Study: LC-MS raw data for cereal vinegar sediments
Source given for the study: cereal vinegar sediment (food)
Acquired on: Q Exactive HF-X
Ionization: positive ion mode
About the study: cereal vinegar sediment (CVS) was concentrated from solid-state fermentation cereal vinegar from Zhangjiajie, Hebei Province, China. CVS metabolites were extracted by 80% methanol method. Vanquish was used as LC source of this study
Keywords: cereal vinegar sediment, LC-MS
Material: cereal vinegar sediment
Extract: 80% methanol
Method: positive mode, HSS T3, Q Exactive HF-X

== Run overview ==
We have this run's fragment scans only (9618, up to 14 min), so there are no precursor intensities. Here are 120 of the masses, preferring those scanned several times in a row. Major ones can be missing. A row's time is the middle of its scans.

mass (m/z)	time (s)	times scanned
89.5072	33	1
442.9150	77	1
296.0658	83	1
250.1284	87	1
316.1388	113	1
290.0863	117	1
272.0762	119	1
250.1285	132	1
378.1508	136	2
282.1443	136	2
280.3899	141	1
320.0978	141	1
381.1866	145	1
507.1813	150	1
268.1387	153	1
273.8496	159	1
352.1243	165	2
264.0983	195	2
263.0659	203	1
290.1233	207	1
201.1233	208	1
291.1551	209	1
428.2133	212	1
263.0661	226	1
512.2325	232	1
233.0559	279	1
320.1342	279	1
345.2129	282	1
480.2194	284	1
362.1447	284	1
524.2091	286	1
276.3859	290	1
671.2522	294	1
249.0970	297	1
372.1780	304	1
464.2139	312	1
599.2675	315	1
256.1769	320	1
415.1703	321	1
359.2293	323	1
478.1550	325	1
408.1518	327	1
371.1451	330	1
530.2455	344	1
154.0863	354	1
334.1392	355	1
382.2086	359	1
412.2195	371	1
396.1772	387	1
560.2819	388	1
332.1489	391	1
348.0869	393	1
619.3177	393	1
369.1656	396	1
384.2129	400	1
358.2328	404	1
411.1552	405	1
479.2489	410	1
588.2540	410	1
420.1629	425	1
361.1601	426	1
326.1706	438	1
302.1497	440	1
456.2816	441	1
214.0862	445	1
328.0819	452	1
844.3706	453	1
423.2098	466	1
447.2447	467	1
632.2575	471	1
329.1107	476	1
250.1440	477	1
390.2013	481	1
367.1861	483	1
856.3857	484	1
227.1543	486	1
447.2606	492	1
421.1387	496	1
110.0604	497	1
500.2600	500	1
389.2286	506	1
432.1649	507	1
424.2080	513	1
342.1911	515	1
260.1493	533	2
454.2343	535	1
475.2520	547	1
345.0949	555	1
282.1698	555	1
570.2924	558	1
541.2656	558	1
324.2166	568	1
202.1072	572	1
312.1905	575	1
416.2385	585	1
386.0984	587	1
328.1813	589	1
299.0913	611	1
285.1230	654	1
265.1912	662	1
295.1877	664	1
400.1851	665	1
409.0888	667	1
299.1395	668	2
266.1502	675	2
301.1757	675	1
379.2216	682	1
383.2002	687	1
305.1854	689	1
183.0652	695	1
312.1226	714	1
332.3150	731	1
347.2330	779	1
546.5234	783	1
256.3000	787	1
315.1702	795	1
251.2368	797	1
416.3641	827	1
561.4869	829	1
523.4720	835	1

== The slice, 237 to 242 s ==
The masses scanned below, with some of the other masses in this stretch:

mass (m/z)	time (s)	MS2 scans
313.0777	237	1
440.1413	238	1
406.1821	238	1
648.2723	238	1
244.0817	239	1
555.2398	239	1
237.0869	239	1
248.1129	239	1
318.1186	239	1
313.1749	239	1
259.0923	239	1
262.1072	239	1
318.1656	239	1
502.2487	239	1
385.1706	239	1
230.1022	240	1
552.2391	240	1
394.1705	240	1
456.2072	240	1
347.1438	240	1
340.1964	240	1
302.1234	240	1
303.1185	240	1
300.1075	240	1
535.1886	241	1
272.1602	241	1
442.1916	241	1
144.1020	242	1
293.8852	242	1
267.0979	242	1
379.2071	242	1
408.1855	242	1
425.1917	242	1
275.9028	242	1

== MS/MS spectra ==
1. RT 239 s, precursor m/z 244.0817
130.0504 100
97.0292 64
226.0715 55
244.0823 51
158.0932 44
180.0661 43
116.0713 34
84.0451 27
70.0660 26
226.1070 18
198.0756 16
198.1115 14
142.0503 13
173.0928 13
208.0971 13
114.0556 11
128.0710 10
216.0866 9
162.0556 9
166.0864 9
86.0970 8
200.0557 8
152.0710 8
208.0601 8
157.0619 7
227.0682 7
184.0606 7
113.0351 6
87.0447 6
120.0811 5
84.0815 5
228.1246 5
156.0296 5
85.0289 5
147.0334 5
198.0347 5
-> Composition C10H14NO6+; not identified further. Estimated probability 0.99. Likely class: Carboxylic acids and derivatives.
Peak formulas, by exact mass:
70.0660 C4H8N+
84.0451 C4H6NO+
84.0815 C5H10N+
85.0289 C4H5O2+
87.0447 C4H7O2+
97.0292 C5H5O2+
114.0556 C5H8NO2+
116.0713 C5H10NO2+
120.0811 C8H10N+
128.0710 C6H10NO2+
130.0504 C5H8NO3+
142.0503 C6H8NO3+
152.0710 C8H10NO2+ (loss of C2H4O4)
156.0296 C6H6NO4+ (loss of C4H8O2)
162.0556 C9H8NO2+
166.0864 C9H12NO2+ (loss of CH2O4)
180.0661 C9H10NO3+ (loss of CH2O2 + H2O)
184.0606 C8H10NO4+ (loss of C2H4O2)
200.0557 C8H10NO5+ (loss of C2H4O)
226.0715 C10H12NO5+ (loss of H2O)
244.0823 C10H14NO6+ precursor

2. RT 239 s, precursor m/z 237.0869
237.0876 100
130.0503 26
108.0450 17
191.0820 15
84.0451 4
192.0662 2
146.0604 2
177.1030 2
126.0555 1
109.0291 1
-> Likely formula C11H12N2O4 ([M+H]+, ion C11H13N2O4+). Estimated probability 0.76. Likely class: Carboxylic acids and derivatives.
Peak formulas, by exact mass:
84.0451 C4H6NO+
108.0450 C6H6NO+
126.0555 C6H8NO2+
130.0503 C5H8NO3+
146.0604 C9H8NO+ (loss of C2H5NO3)
191.0820 C10H11N2O2+ (loss of CH2O2)
192.0662 C10H10NO3+ (loss of CH3NO)
237.0876 C11H13N2O4+ precursor

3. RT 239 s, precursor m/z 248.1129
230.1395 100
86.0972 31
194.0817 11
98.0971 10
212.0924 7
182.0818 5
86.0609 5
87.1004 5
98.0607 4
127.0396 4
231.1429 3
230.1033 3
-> Likely formula C10H17NO6 ([M+H]+, ion C10H18NO6+). Much of the strong signal is not assigned to this ion.

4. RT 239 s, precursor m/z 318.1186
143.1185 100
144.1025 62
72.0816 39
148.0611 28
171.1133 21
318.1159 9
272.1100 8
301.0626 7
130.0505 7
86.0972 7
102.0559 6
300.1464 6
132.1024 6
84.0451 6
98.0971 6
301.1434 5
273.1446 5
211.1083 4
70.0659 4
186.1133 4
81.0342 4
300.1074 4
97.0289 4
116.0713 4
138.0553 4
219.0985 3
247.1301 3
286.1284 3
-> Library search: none. Candidate ion formulas, none certain: C14H16N5O4+, score 0.38. Low-mass fragments fit 171.1133 C8H15N2O2+, 148.0611 C5H10NO4+, 144.1025 C7H14NO2+, 143.1185 C7H15N2O+, 132.1024 C6H14NO2+, 130.0505 C5H8NO3+, 102.0559 C4H8NO2+, 98.0971 C6H12N+, 86.0972 C5H12N+, 84.0451 C4H6NO+, 72.0816 C4H10N+.

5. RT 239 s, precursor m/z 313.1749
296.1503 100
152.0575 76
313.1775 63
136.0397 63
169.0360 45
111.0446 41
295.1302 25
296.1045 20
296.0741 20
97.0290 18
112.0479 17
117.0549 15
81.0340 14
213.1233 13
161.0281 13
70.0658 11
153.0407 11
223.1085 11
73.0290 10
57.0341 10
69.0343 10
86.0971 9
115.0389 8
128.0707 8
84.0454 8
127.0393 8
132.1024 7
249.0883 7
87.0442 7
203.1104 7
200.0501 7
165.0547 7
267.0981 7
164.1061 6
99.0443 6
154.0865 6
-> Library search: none. No formula scored well. Mass differences fit NH3 to 296.1503. Low-mass fragments fit 132.1024 C6H14NO2+, 127.0393 C6H7O3+, 117.0549 C5H9O3+, 115.0389 C5H7O3+, 111.0446 C6H7O2+, 99.0443 C5H7O2+, 97.0290 C5H5O2+, 87.0442 C4H7O2+, 86.0971 C5H12N+, 84.0454 C4H6NO+, 81.0340 C5H5O+, 73.0290 C3H5O2+, 70.0658 C4H8N+, 69.0343 C4H5O+, 57.0341 C3H5O+.

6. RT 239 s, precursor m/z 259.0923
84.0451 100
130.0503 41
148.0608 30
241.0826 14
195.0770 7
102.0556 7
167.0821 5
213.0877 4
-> Composition C10H15N2O6+; not identified further. Estimated probability 1.00.
Peak formulas, by exact mass:
84.0451 C4H6NO+
102.0556 C4H8NO2+
130.0503 C5H8NO3+
148.0608 C5H10NO4+
167.0821 C8H11N2O2+ (loss of C2H4O4)
195.0770 C9H11N2O3+ (loss of CH2O2 + H2O)
241.0826 C10H13N2O5+ (loss of H2O)

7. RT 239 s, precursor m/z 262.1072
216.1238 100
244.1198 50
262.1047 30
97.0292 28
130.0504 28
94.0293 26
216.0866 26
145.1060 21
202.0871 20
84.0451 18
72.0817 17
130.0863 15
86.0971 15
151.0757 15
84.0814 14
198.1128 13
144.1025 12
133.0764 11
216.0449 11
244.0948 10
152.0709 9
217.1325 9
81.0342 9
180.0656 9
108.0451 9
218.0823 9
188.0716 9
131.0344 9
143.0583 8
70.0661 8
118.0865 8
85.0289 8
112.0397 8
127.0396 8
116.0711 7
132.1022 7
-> Ion formula probably C14H16NO4+. Another ion of the same compound would help confirm this.

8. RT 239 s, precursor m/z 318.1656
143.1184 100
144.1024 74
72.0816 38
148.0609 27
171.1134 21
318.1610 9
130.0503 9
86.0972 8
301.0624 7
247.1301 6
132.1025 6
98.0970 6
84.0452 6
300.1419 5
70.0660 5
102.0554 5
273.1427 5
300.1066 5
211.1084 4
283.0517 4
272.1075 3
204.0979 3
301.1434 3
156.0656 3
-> Likely formula C13H23N3O6 ([M+H]+, ion C13H24N3O6+). Estimated probability 1.00.
Peak formulas, by exact mass:
70.0660 C4H8N+
72.0816 C4H10N+
84.0452 C4H6NO+
86.0972 C5H12N+
98.0970 C6H12N+
102.0554 C4H8NO2+
130.0503 C5H8NO3+
132.1025 C6H14NO2+
143.1184 C7H15N2O+
144.1024 C7H14NO2+
148.0609 C5H10NO4+
171.1134 C8H15N2O2+
211.1084 C10H15N2O3+
247.1301 C10H19N2O5+ (loss of C3H5NO)

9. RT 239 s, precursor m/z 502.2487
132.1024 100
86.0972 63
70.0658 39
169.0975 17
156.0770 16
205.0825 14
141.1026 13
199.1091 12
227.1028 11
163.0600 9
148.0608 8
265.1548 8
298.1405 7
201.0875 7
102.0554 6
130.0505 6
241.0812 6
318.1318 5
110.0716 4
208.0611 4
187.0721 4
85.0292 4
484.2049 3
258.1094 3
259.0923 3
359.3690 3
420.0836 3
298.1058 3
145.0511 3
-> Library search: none. No formula scored well. Low-mass fragments fit 156.0770 C6H10N3O2+, 141.1026 C7H13N2O+, 132.1024 C6H14NO2+, 130.0505 C5H8NO3+, 102.0554 C4H8NO2+, 86.0972 C5H12N+, 70.0658 C4H8N+. Possible markers: 86.0972 (leucine or isoleucine immonium), 70.0658 (proline immonium).

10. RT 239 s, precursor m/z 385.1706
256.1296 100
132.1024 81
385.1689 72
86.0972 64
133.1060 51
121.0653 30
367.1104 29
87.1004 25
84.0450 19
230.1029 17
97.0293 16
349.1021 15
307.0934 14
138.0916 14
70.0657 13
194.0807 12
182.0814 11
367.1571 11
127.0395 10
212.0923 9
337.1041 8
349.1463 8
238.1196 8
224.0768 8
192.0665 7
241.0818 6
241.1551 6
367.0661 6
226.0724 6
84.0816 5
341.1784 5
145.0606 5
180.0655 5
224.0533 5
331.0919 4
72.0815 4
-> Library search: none. Candidate ion formulas, none certain: C16H25N4O7+, score 0.23. Mass differences fit C5H7NO3 to 256.1296. Low-mass fragments fit 138.0916 C8H12NO+, 132.1024 C6H14NO2+, 127.0395 C6H7O3+, 121.0653 C8H9O+, 97.0293 C5H5O2+, 86.0972 C5H12N+, 84.0816 C5H10N+, 84.0450 C4H6NO+, 70.0657 C4H8N+. Possible markers: 86.0972 (leucine or isoleucine immonium), 84.0450 (glutamate or glutamine fragment).

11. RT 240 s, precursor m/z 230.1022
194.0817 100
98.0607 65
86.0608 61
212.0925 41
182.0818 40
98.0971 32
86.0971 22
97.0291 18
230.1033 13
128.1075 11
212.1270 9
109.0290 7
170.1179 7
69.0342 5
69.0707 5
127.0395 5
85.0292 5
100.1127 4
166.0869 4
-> Composition C10H16NO5+; not identified further. Estimated probability 1.00.
Peak formulas, by exact mass:
69.0342 C4H5O+
69.0707 C5H9+
85.0292 C4H5O2+
86.0608 C4H8NO+
86.0971 C5H12N+
97.0291 C5H5O2+
98.0607 C5H8NO+
98.0971 C6H12N+
100.1127 C6H14N+
109.0290 C6H5O2+
127.0395 C6H7O3+
128.1075 C7H14NO+
182.0818 C9H12NO3+ (loss of CH4O2)
194.0817 C10H12NO3+ (loss of 2 H2O)
212.0925 C10H14NO4+ (loss of H2O)
230.1033 C10H16NO5+ precursor

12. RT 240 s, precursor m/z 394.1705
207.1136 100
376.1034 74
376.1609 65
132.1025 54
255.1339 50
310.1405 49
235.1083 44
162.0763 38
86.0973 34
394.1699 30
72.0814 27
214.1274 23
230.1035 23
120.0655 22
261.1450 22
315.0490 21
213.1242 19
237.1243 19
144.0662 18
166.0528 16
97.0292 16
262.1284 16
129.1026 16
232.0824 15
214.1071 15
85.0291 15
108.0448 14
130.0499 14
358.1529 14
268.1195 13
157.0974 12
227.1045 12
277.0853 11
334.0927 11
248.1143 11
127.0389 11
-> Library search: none. No formula scored well. Mass differences fit H2O to 376.1609, C6H10O4 to 248.1143, C6H12O6 to 214.1071. Low-mass fragments fit 144.0662 C6H10NO3+, 132.1025 C6H14NO2+, 130.0499 C5H8NO3+, 129.1026 C6H13N2O+, 120.0655 C4H10NO3+, 108.0448 C6H6NO+, 97.0292 C5H5O2+, 86.0973 C5H12N+, 85.0291 C4H5O2+, 72.0814 C4H10N+. Possible markers: 86.0973 (leucine or isoleucine immonium).

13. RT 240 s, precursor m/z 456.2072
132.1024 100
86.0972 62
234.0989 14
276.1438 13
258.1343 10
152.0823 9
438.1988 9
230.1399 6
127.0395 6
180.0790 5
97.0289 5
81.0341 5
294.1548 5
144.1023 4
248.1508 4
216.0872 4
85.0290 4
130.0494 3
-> Likely formula C18H33NO12 ([M+H]+, ion C18H34NO12+). Estimated probability 0.88.
Peak formulas, by exact mass:
81.0341 C5H5O+
86.0972 C5H12N+
97.0289 C5H5O2+
127.0395 C6H7O3+
132.1024 C6H14NO2+
144.1023 C7H14NO2+
216.0872 C9H14NO5+
230.1399 C11H20NO4+
234.0989 C9H16NO6+
248.1508 C11H22NO5+
258.1343 C12H20NO5+
438.1988 C18H32NO11+ (loss of H2O)

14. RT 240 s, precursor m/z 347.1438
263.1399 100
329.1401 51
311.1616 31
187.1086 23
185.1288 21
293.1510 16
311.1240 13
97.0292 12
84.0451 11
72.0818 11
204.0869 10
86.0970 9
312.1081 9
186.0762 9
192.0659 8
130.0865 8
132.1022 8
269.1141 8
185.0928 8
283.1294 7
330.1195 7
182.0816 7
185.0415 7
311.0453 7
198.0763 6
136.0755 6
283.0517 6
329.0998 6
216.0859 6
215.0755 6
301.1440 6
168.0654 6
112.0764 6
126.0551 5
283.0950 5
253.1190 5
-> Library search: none. No formula scored well. Mass differences fit 2 H2O to 311.1240. Low-mass fragments fit 132.1022 C6H14NO2+, 112.0764 C6H10NO+, 97.0292 C5H5O2+, 86.0970 C5H12N+, 84.0451 C4H6NO+.

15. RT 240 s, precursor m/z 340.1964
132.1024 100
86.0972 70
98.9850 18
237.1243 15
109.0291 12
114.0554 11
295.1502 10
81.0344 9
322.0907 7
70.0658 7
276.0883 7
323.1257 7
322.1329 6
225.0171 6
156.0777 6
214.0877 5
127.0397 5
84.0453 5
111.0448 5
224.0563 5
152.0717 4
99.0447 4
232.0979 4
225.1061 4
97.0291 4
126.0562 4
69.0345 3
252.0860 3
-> Ion formula probably C15H26N5O4+. The call may need more than this one scan. Estimated probability 0.70.
Chance of each structure for C15H25N5O4 [M+H]+:
CCC(C)C(N)C(=O)NC(Cc1cnc[nH]1)C(=O)NC(C)C(=O)O 0.29
CC(C)CC(N)C(=O)NC(Cc1cnc[nH]1)C(=O)NC(C)C(=O)O 0.03
other 0.68
Peak formulas, by exact mass:
70.0658 C4H8N+
81.0344 C5H5O+
84.0453 C4H6NO+
86.0972 C5H12N+
99.0447 C5H7O2+
109.0291 C6H5O2+
111.0448 C6H7O2+
114.0554 C5H8NO2+
127.0397 C6H7O3+
132.1024 C6H14NO2+
152.0717 C8H10NO2+
156.0777 C6H10N3O2+
214.0877 C13H12NO2+
232.0979 C13H14NO3+
237.1243 C12H17N2O3+

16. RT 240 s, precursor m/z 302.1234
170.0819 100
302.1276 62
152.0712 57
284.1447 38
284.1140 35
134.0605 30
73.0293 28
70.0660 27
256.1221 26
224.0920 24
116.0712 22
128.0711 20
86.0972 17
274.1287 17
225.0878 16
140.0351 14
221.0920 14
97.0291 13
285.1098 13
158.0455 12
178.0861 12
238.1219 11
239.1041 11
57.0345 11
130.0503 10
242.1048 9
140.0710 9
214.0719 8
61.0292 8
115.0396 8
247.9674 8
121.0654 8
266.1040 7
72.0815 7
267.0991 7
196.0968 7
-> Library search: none. No formula scored well. Mass differences fit H2O to 284.1140, C5H8O4 to 170.0819. Low-mass fragments fit 170.0819 C8H12NO3+, 158.0455 C6H8NO4+, 152.0712 C8H10NO2+, 140.0710 C7H10NO2+, 140.0351 C6H6NO3+, 130.0503 C5H8NO3+, 128.0711 C6H10NO2+, 121.0654 C8H9O+, 116.0712 C5H10NO2+, 115.0396 C5H7O3+, 97.0291 C5H5O2+, 86.0972 C5H12N+, 73.0293 C3H5O2+, 72.0815 C4H10N+, 70.0660 C4H8N+, 61.0292 C2H5O2+. Possible markers: 86.0972 (leucine or isoleucine immonium), 70.0660 (proline immonium).

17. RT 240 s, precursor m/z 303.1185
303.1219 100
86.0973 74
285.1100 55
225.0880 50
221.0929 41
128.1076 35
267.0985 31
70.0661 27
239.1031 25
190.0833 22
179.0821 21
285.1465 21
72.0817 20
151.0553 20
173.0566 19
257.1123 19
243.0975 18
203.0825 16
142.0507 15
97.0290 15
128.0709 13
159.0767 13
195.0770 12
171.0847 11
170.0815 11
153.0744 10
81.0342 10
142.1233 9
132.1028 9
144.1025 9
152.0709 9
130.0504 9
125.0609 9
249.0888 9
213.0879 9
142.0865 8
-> Likely formula C12H18N2O7 ([M+H]+, ion C12H19N2O7+). Estimated probability 0.78.
Peak formulas, by exact mass:
70.0661 C4H8N+
72.0817 C4H10N+
81.0342 C5H5O+
86.0973 C5H12N+
97.0290 C5H5O2+
125.0609 C7H9O2+
128.0709 C6H10NO2+
128.1076 C7H14NO+
130.0504 C5H8NO3+
132.1028 C6H14NO2+
142.0507 C6H8NO3+
142.0865 C7H12NO2+
142.1233 C8H16NO+
144.1025 C7H14NO2+
152.0709 C8H10NO2+
159.0767 C6H11N2O3+
170.0815 C8H12NO3+
173.0566 C6H9N2O4+
179.0821 C9H11N2O2+
195.0770 C9H11N2O3+
203.0825 C11H11N2O2+
213.0879 C9H13N2O4+ (loss of C3H6O3)
221.0929 C11H13N2O3+
225.0880 C10H13N2O4+ (loss of C2H6O3)
239.1031 C11H15N2O4+ (loss of CH2O2 + H2O)
249.0888 C12H13N2O4+ (loss of 3 H2O)
267.0985 C12H15N2O5+ (loss of 2 H2O)
285.1100 C12H17N2O6+ (loss of H2O)
303.1219 C12H19N2O7+ precursor

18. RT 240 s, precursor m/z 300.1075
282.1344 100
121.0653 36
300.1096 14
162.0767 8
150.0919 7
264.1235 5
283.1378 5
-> Ion formula probably C13H18NO7+. Another ion of the same compound would help confirm this. Much of the strong signal is not assigned to this ion.

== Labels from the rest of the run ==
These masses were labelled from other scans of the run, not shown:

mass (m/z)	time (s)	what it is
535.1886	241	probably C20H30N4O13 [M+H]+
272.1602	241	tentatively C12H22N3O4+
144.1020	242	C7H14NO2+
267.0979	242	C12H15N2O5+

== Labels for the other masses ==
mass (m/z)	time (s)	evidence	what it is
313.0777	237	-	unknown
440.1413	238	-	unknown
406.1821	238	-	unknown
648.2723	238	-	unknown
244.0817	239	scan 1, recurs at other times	C10H14NO6+ (perhaps background, or a peak's tail)
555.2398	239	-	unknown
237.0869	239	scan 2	probably C11H12N2O4 [M+H]+
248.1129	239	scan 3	probably C10H17NO6 [M+H]+ (the spectrum may be mixed)
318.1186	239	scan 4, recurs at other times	unknown (perhaps background, or a peak's tail)
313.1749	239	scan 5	unknown
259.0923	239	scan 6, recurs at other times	C10H15N2O6+ (perhaps background, or a peak's tail)
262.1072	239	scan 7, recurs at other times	tentatively C14H16NO4+ (perhaps background, or a peak's tail)
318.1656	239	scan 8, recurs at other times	probably C13H23N3O6 [M+H]+ (perhaps background, or a peak's tail)
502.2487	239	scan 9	unknown
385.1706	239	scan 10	unknown
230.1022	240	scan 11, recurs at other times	C10H16NO5+ (perhaps background, or a peak's tail)
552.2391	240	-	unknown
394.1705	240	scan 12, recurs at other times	unknown (perhaps background, or a peak's tail)
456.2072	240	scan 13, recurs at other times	probably C18H33NO12 [M+H]+ (perhaps background, or a peak's tail)
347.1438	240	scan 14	unknown
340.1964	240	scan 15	tentatively C15H26N5O4+
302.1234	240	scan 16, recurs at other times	unknown (perhaps background, or a peak's tail)
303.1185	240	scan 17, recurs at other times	probably C12H18N2O7 [M+H]+ (perhaps background, or a peak's tail)
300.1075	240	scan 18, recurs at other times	tentatively C13H18NO7+ (the spectrum may be mixed) (perhaps background, or a peak's tail)
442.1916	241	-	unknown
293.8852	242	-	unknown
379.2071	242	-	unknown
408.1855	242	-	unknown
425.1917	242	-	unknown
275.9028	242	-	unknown